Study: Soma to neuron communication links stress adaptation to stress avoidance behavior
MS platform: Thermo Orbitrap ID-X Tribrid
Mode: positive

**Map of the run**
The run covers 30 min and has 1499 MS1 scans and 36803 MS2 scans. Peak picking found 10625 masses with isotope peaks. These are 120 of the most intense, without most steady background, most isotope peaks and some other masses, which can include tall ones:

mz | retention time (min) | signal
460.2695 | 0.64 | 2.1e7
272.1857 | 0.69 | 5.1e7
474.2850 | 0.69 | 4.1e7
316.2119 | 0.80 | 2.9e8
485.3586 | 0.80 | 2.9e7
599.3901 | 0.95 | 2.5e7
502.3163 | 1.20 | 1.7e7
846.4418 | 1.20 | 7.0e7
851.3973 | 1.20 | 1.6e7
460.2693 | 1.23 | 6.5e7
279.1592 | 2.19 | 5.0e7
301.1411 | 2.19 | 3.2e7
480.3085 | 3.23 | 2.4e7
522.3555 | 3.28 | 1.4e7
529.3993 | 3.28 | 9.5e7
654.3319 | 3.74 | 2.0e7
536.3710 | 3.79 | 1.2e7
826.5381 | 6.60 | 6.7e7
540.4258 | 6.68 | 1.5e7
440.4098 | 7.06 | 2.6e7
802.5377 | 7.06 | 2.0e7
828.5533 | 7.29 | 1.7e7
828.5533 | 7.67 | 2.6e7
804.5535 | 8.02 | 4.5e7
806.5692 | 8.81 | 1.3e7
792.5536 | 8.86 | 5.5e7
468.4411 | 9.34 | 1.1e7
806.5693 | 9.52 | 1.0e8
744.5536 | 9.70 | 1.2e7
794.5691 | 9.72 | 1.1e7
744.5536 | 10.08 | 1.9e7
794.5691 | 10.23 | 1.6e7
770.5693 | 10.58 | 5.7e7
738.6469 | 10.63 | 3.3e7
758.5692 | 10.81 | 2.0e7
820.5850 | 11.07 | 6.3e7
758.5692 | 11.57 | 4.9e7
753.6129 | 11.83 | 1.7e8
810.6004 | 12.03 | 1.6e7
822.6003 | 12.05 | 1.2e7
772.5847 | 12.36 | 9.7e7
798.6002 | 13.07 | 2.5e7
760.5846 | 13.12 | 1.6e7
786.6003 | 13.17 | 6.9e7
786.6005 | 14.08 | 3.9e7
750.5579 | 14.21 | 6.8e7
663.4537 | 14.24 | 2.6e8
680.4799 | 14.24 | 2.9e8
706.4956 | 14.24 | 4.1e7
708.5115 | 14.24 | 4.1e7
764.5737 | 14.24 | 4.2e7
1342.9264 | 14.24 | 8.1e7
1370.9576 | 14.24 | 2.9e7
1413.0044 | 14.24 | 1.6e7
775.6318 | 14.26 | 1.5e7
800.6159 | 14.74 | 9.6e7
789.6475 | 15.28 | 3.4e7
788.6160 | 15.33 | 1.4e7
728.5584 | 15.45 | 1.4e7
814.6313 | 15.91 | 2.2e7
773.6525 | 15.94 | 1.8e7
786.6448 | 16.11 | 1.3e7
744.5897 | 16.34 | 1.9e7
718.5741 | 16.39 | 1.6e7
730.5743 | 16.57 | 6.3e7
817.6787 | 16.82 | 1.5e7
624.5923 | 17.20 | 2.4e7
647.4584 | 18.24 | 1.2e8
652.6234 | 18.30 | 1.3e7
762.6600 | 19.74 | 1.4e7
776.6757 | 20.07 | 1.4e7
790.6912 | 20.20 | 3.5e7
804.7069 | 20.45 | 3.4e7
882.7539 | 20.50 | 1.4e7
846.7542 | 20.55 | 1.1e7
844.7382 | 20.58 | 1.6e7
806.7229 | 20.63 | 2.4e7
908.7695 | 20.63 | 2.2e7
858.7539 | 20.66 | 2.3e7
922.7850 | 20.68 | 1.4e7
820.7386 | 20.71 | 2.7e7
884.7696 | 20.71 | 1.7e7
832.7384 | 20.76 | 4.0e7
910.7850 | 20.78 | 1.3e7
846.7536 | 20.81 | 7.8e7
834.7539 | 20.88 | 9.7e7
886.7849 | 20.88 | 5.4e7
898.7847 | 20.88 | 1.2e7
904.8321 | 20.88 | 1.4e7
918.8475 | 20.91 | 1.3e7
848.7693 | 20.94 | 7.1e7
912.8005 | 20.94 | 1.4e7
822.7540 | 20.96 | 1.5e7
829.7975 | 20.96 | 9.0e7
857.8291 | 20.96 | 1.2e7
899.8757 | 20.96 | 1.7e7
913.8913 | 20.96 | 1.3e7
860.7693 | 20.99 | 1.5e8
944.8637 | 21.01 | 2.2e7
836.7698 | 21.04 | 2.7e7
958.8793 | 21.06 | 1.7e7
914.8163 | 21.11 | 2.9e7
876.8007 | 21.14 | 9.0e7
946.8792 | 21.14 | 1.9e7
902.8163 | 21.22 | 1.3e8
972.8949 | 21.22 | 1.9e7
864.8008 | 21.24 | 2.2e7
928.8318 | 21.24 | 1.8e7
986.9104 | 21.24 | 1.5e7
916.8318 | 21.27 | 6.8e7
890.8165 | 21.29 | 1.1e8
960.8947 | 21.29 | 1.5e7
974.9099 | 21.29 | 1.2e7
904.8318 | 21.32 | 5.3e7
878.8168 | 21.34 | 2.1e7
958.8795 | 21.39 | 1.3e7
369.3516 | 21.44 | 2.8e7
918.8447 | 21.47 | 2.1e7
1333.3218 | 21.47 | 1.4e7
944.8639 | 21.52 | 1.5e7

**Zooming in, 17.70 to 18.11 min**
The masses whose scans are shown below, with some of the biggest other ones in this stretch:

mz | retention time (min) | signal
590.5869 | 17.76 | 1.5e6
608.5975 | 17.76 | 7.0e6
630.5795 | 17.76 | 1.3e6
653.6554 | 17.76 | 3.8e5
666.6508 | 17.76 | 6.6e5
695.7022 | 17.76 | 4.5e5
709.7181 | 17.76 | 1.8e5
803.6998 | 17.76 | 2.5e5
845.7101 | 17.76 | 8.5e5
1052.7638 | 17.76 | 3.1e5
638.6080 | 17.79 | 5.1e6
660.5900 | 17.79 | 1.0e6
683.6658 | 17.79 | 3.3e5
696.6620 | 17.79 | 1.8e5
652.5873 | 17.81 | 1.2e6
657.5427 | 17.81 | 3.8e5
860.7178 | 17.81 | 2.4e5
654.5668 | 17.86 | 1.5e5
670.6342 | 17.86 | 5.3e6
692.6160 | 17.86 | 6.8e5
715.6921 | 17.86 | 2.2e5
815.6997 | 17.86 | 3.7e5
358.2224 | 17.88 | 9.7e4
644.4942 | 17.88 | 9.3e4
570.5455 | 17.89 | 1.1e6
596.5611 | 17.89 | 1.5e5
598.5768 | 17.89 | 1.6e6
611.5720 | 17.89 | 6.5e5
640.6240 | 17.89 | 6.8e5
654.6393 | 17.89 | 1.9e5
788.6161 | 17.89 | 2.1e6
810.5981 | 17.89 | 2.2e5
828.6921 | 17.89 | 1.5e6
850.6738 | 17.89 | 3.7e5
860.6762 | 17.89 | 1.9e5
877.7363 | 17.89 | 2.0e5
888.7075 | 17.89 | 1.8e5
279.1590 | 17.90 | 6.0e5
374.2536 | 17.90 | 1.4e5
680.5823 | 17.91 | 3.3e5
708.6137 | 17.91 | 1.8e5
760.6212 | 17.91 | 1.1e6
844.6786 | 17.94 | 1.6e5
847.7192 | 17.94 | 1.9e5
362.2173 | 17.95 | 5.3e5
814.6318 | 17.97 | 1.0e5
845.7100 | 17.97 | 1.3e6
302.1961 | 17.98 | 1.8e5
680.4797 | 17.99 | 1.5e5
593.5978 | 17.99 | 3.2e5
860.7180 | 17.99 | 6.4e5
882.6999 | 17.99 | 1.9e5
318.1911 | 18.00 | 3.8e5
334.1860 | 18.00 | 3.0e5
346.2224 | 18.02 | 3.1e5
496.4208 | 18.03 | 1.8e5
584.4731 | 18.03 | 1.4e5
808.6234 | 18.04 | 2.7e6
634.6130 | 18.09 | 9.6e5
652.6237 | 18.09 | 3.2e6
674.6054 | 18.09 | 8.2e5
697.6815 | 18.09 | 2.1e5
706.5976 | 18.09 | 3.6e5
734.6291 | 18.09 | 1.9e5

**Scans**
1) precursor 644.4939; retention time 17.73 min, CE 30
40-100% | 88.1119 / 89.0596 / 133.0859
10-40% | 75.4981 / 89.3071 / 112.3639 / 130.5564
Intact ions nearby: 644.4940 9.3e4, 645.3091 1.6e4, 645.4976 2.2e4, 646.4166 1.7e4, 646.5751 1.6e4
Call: Tentative composition C32H70NO11+. Confidence 0.72.
Peak assignments:
89.0596 C4H9O2+
133.0859 C6H13O3+

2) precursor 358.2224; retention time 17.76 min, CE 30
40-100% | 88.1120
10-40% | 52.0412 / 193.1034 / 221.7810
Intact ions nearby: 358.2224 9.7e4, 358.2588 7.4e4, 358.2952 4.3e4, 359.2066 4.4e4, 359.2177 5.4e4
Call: Tentative composition C18H32NO6+. This ion alone may not settle the call. Confidence 0.81. The spectrum may be mixed.
Peak assignments:
88.1120 C5H14N+

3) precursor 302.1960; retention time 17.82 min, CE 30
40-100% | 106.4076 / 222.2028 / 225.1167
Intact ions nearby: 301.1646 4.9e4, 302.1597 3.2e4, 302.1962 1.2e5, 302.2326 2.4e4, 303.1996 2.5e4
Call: Tentative composition C15H28NO5+. This scan alone may not settle the call. Much of the strong signal is not assigned to this ion.

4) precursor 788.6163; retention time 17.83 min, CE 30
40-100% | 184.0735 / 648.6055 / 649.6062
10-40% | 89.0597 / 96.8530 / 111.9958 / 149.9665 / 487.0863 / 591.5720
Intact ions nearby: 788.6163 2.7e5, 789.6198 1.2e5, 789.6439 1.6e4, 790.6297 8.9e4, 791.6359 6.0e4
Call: Ion formula C44H87NO8P+; adduct and structure open.

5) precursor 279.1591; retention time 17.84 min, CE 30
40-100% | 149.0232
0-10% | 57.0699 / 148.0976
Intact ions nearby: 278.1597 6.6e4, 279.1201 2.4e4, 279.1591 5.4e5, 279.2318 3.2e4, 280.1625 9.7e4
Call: Tentatively Dibutyl phthalate, CCCCOC(=O)c1ccccc1C(=O)OCCCC or a related isomer (C16H22O4, [M+H]+). Confidence 0.54. Class: Benzene and substituted derivatives.
Structure candidates for C16H22O4 [M+H]+, most likely first:
0.32 Dibutyl phthalate, CCCCOC(=O)c1ccccc1C(=O)OCCCC
0.08 Diisobutyl phthalate, CC(C)COC(=O)c1ccccc1C(=O)OCC(C)C
0.06 Octyl hydrogen phthalate, CCCCCCCCOC(=O)c1ccccc1C(=O)O
0.54 other
Peak assignments:
149.0232 C8H5O3+

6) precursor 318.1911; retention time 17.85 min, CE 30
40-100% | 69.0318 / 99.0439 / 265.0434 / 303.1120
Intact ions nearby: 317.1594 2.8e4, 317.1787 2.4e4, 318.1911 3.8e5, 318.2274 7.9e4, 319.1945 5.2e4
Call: Tentative composition C15H28NO6+. This scan alone may not settle the call. Much of the strong signal is not assigned to this ion.

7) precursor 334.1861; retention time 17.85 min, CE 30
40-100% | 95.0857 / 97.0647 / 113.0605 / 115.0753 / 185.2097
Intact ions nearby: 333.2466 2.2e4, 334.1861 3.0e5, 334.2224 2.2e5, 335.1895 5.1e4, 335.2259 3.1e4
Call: Tentative composition C15H28NO7+. This scan alone may not settle the call. Confidence 0.87.
Peak assignments:
95.0857 C7H11+
97.0647 C6H9O+
113.0605 C6H9O2+
115.0753 C6H11O2+

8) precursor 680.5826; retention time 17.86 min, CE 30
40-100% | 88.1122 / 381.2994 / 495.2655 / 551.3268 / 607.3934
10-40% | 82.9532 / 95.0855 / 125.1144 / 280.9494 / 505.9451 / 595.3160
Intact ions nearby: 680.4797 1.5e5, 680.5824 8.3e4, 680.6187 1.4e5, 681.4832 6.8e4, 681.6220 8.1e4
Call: Tentative composition C41H78NO6+. Much of the strong signal is not assigned to this ion. The spectrum may be mixed.

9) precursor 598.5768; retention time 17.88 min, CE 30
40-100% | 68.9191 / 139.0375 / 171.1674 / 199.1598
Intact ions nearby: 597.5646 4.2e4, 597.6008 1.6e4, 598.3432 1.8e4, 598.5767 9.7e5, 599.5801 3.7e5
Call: Tentative composition C37H76NO4+. This scan alone may not settle the call. Much of the strong signal is not assigned to this ion.

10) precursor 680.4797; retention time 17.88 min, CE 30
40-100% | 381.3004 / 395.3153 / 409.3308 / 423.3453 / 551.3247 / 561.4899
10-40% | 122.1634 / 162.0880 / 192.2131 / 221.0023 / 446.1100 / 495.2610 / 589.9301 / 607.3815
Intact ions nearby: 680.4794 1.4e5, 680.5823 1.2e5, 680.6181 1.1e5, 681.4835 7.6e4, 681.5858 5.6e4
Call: Tentative composition C42H67NO4P+. This scan alone may not settle the call. The spectrum may be mixed.

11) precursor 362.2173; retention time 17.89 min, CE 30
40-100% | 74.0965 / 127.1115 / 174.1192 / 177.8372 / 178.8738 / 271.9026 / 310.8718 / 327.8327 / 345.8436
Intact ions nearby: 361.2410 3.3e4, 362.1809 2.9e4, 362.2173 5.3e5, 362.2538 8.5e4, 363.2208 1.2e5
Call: Ion formula C17H32NO7+; adduct and structure open. This scan alone may not settle the call. Much of the strong signal is not assigned to this ion.

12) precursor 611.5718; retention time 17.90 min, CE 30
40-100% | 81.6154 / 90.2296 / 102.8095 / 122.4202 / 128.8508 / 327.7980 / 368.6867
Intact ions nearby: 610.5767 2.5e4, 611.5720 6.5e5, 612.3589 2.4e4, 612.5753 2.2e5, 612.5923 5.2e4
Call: Ion formula C37H75N2O4+; adduct and structure open. This ion alone may not settle the call. Much of the strong signal is not assigned to this ion.

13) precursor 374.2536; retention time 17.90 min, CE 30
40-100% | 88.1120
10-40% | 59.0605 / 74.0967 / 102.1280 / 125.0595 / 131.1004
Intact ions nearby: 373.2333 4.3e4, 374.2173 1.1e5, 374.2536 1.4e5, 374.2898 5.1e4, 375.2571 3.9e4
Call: Tentative composition C19H36NO6+. This scan alone may not settle the call. Confidence 0.88. The spectrum may be mixed.
Peak assignments:
74.0967 C4H12N+
88.1120 C5H14N+
102.1280 C6H16N+
125.0595 C7H9O2+

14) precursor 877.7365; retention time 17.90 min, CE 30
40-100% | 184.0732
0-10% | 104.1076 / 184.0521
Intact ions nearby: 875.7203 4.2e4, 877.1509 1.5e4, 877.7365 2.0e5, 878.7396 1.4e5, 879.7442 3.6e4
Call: Tentative composition C49H102N2O8P+. Confidence 0.65.
Peak assignments:
184.0732 C5H15NO4P+

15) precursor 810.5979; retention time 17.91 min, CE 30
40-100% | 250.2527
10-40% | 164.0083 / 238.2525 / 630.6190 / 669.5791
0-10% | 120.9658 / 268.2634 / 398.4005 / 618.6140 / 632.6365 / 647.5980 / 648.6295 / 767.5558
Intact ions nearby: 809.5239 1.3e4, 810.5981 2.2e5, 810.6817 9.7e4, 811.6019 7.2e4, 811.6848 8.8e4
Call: Tentatively the lipid PE 39:1 (C44H86NO8P, [M+Na]+). This ion alone may not settle the call. Confidence 0.67.
Peak assignments:
164.0083 C2H8NNaO4P+
238.2525 C16H32N+
250.2527 C17H32N+
268.2634 C17H34NO+
618.6140 C39H81NNaO2+
647.5980 C42H79O4+
669.5791 C42H78NaO4+
767.5558 C42H81NaO8P+ loss of C2H5N

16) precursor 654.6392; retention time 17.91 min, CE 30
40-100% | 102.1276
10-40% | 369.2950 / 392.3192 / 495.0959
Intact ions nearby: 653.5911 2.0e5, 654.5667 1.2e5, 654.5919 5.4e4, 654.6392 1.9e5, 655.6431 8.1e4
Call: Tentative composition C41H84NO4+. Confidence 0.72.

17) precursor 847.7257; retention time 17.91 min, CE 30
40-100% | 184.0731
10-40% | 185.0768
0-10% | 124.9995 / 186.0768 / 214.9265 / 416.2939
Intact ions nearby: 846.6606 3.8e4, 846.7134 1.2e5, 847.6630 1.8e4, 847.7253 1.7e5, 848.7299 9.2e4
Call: Tentative composition C48H100N2O7P+. Confidence 0.82.
Peak assignments:
184.0731 C5H15NO4P+

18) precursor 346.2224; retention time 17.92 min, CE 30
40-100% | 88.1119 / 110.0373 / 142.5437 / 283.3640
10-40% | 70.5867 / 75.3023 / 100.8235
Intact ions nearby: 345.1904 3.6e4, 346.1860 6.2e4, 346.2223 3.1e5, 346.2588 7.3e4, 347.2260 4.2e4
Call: Ion formula C17H32NO6+; adduct and structure open. This scan alone may not settle the call. Much of the strong signal is not assigned to this ion.

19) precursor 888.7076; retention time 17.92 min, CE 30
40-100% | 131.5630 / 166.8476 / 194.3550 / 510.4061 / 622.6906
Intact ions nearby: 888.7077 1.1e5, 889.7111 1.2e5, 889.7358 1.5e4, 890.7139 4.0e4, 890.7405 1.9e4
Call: Tentative composition C57H94NO6+. Much of the strong signal is not assigned to this ion.

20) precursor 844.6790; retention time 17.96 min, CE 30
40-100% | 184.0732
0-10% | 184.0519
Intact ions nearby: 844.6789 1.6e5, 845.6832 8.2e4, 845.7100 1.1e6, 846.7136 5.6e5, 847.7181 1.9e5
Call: Lipid: PC 40:1 (C48H94NO8P, [M+H]+). Only the total of carbons and double bonds is known.
Peak assignments:
184.0732 C5H15NO4P+

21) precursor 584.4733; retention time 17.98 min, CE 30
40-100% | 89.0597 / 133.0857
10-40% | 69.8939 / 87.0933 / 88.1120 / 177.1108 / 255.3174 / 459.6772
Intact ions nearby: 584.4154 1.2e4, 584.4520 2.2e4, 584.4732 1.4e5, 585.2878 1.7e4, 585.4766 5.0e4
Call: Ion formula C30H66NO9+; adduct and structure open. Confidence 0.97. Class: Organooxygen compounds.
Peak assignments:
89.0597 C4H9O2+
133.0857 C6H13O3+

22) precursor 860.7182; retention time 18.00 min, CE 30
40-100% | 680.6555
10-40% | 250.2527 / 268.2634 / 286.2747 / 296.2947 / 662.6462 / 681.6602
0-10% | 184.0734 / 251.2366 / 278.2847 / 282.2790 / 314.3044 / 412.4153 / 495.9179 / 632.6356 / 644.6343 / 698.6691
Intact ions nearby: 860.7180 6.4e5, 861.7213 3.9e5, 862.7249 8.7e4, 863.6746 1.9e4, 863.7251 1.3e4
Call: Ion C49H98NO10+, likely [M+H]+ of C49H97NO10; structure open. Confidence 0.99. Class: Sphingolipids.
Peak assignments:
250.2527 C17H32N+
268.2634 C17H34NO+
278.2847 C19H36N+
296.2947 C19H38NO+
314.3044 C19H40NO2+
412.4153 C26H54NO2+
680.6555 C43H86NO4+

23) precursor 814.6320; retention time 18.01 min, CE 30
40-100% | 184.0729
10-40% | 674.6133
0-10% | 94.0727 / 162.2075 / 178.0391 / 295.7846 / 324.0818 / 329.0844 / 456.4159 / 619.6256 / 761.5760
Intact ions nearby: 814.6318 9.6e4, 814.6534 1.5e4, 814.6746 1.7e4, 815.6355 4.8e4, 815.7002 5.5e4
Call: phosphatidylcholine; PC 38:2; C46H88NO8P; [M+H]+.
Peak assignments:
184.0729 C5H15NO4P+

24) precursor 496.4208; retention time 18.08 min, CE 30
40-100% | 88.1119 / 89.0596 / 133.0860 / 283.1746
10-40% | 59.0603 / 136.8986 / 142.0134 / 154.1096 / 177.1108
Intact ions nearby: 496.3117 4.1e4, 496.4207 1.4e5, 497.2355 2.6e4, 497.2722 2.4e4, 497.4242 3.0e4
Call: Ion formula C26H58NO7+; adduct and structure open. Confidence 0.92.
Peak assignments:
283.1746 C12H27O7+

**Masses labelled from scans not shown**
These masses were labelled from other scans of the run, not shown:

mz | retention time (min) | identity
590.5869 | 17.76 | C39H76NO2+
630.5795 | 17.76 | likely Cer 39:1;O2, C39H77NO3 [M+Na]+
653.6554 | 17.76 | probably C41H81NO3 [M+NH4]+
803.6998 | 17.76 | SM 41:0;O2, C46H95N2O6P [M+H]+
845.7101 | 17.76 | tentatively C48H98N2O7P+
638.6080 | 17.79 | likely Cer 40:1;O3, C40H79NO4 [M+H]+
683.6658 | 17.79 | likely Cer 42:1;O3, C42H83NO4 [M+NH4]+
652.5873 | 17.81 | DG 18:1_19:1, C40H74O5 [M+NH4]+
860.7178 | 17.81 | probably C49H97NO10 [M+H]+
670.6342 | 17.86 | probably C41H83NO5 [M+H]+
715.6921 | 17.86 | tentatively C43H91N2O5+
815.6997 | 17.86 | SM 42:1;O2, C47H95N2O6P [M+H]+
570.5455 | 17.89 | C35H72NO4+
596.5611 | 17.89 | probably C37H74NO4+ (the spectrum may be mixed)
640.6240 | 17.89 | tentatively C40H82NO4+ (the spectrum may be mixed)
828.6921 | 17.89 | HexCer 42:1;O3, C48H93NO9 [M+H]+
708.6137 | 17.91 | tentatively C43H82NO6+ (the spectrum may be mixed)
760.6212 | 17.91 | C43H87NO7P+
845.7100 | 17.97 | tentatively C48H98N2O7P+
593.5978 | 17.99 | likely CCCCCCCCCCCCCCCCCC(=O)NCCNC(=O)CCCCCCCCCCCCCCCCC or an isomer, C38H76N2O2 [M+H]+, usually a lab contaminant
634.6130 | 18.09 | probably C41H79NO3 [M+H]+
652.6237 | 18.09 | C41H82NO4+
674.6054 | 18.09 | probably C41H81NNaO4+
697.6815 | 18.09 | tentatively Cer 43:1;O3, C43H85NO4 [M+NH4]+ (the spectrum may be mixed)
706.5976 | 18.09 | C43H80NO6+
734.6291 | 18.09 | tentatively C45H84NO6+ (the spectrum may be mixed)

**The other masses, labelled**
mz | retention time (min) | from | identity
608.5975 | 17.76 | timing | probably [M+H]+ of the molecule that gives 630.5795 (likely Cer 39:1;O2)
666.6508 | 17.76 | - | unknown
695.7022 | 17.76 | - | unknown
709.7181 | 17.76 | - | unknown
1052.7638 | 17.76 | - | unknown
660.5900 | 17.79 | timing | probably [M+Na]+ of the molecule that gives 638.6080 (likely Cer 40:1;O3)
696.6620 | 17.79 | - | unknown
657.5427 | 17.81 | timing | probably [M+Na]+ of the molecule that gives 652.5873 (DG 18:1_19:1)
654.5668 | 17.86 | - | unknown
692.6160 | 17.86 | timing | probably [M+Na]+ of the molecule that gives 670.6342 (C41H83NO5)
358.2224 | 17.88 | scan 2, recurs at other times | tentatively C18H32NO6+ (the spectrum may be mixed) (perhaps background, or a peak's tail)
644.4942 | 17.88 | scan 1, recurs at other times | tentatively C32H70NO11+ (perhaps background, or a peak's tail)
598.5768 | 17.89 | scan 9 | tentatively C37H76NO4+ (the spectrum may be mixed)
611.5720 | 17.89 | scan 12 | probably C37H75N2O4+ (the spectrum may be mixed)
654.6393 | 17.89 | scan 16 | tentatively C41H84NO4+
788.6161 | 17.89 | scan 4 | probably C44H87NO8P+
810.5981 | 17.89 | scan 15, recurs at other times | tentatively PE 39:1, C44H86NO8P [M+Na]+ (perhaps background, or a peak's tail)
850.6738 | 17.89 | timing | probably [M+Na]+ of the molecule that gives 828.6921 (HexCer 42:1;O3)
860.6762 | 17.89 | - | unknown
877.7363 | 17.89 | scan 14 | tentatively C49H102N2O8P+
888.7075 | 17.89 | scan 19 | tentatively C57H94NO6+ (the spectrum may be mixed)
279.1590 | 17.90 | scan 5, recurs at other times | tentatively Dibutyl phthalate or an isomer, C16H22O4 [M+H]+, usually a lab contaminant (perhaps background, or a peak's tail)
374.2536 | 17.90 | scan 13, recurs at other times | tentatively C19H36NO6+ (the spectrum may be mixed) (perhaps background, or a peak's tail)
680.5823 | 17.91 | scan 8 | tentatively C41H78NO6+ (the spectrum may be mixed)
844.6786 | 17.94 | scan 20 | PC 40:1, C48H94NO8P [M+H]+
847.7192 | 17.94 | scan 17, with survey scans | probably an isotope peak of 845.7100, and not the ion that its scan alone suggests
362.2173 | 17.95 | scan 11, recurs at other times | probably C17H32NO7+ (the spectrum may be mixed) (perhaps background, or a peak's tail)
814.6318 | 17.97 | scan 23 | PC 38:2, C46H88NO8P [M+H]+
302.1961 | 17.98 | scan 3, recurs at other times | tentatively C15H28NO5+ (the spectrum may be mixed) (perhaps background, or a peak's tail)
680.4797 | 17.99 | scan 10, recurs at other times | tentatively C42H67NO4P+ (the spectrum may be mixed) (perhaps background, or a peak's tail)
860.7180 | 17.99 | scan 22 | probably C49H97NO10 [M+H]+
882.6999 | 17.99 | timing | probably [M+Na]+ of the molecule that gives 860.7180 (C49H97NO10)
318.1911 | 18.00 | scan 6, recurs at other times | tentatively C15H28NO6+ (the spectrum may be mixed) (perhaps background, or a peak's tail)
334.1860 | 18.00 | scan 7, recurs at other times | tentatively C15H28NO7+ (perhaps background, or a peak's tail)
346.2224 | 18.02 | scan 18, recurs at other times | probably C17H32NO6+ (the spectrum may be mixed) (perhaps background, or a peak's tail)
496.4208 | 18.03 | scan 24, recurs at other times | C26H58NO7+ (perhaps background, or a peak's tail)
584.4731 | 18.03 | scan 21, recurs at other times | C30H66NO9+ (perhaps background, or a peak's tail)
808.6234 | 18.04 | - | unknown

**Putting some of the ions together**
- At 17.76 min, 2 masses probably come from one molecule, likely Cer 39:1;O2 (C39H77NO3): 630.5795 [M+Na]+ and 608.5975 [M+H]+.
- At 17.79 min, 2 masses probably come from one molecule, likely Cer 40:1;O3 (C40H79NO4): 638.6080 [M+H]+ and 660.5900 [M+Na]+.
- At 17.81 min, 2 masses probably come from one molecule, DG 18:1_19:1 (C40H74O5): 652.5873 [M+NH4]+ and 657.5427 [M+Na]+.
- At 17.86 min, 2 masses probably come from one molecule, C41H83NO5: 670.6342 [M+H]+ and 692.6160 [M+Na]+.
- At 17.89 min, 2 masses probably come from one molecule, HexCer 42:1;O3 (C48H93NO9): 828.6921 [M+H]+ and 850.6738 [M+Na]+.
- At 17.99 min, 2 masses probably come from one molecule, C49H97NO10: 860.7180 [M+H]+ and 882.6999 [M+Na]+.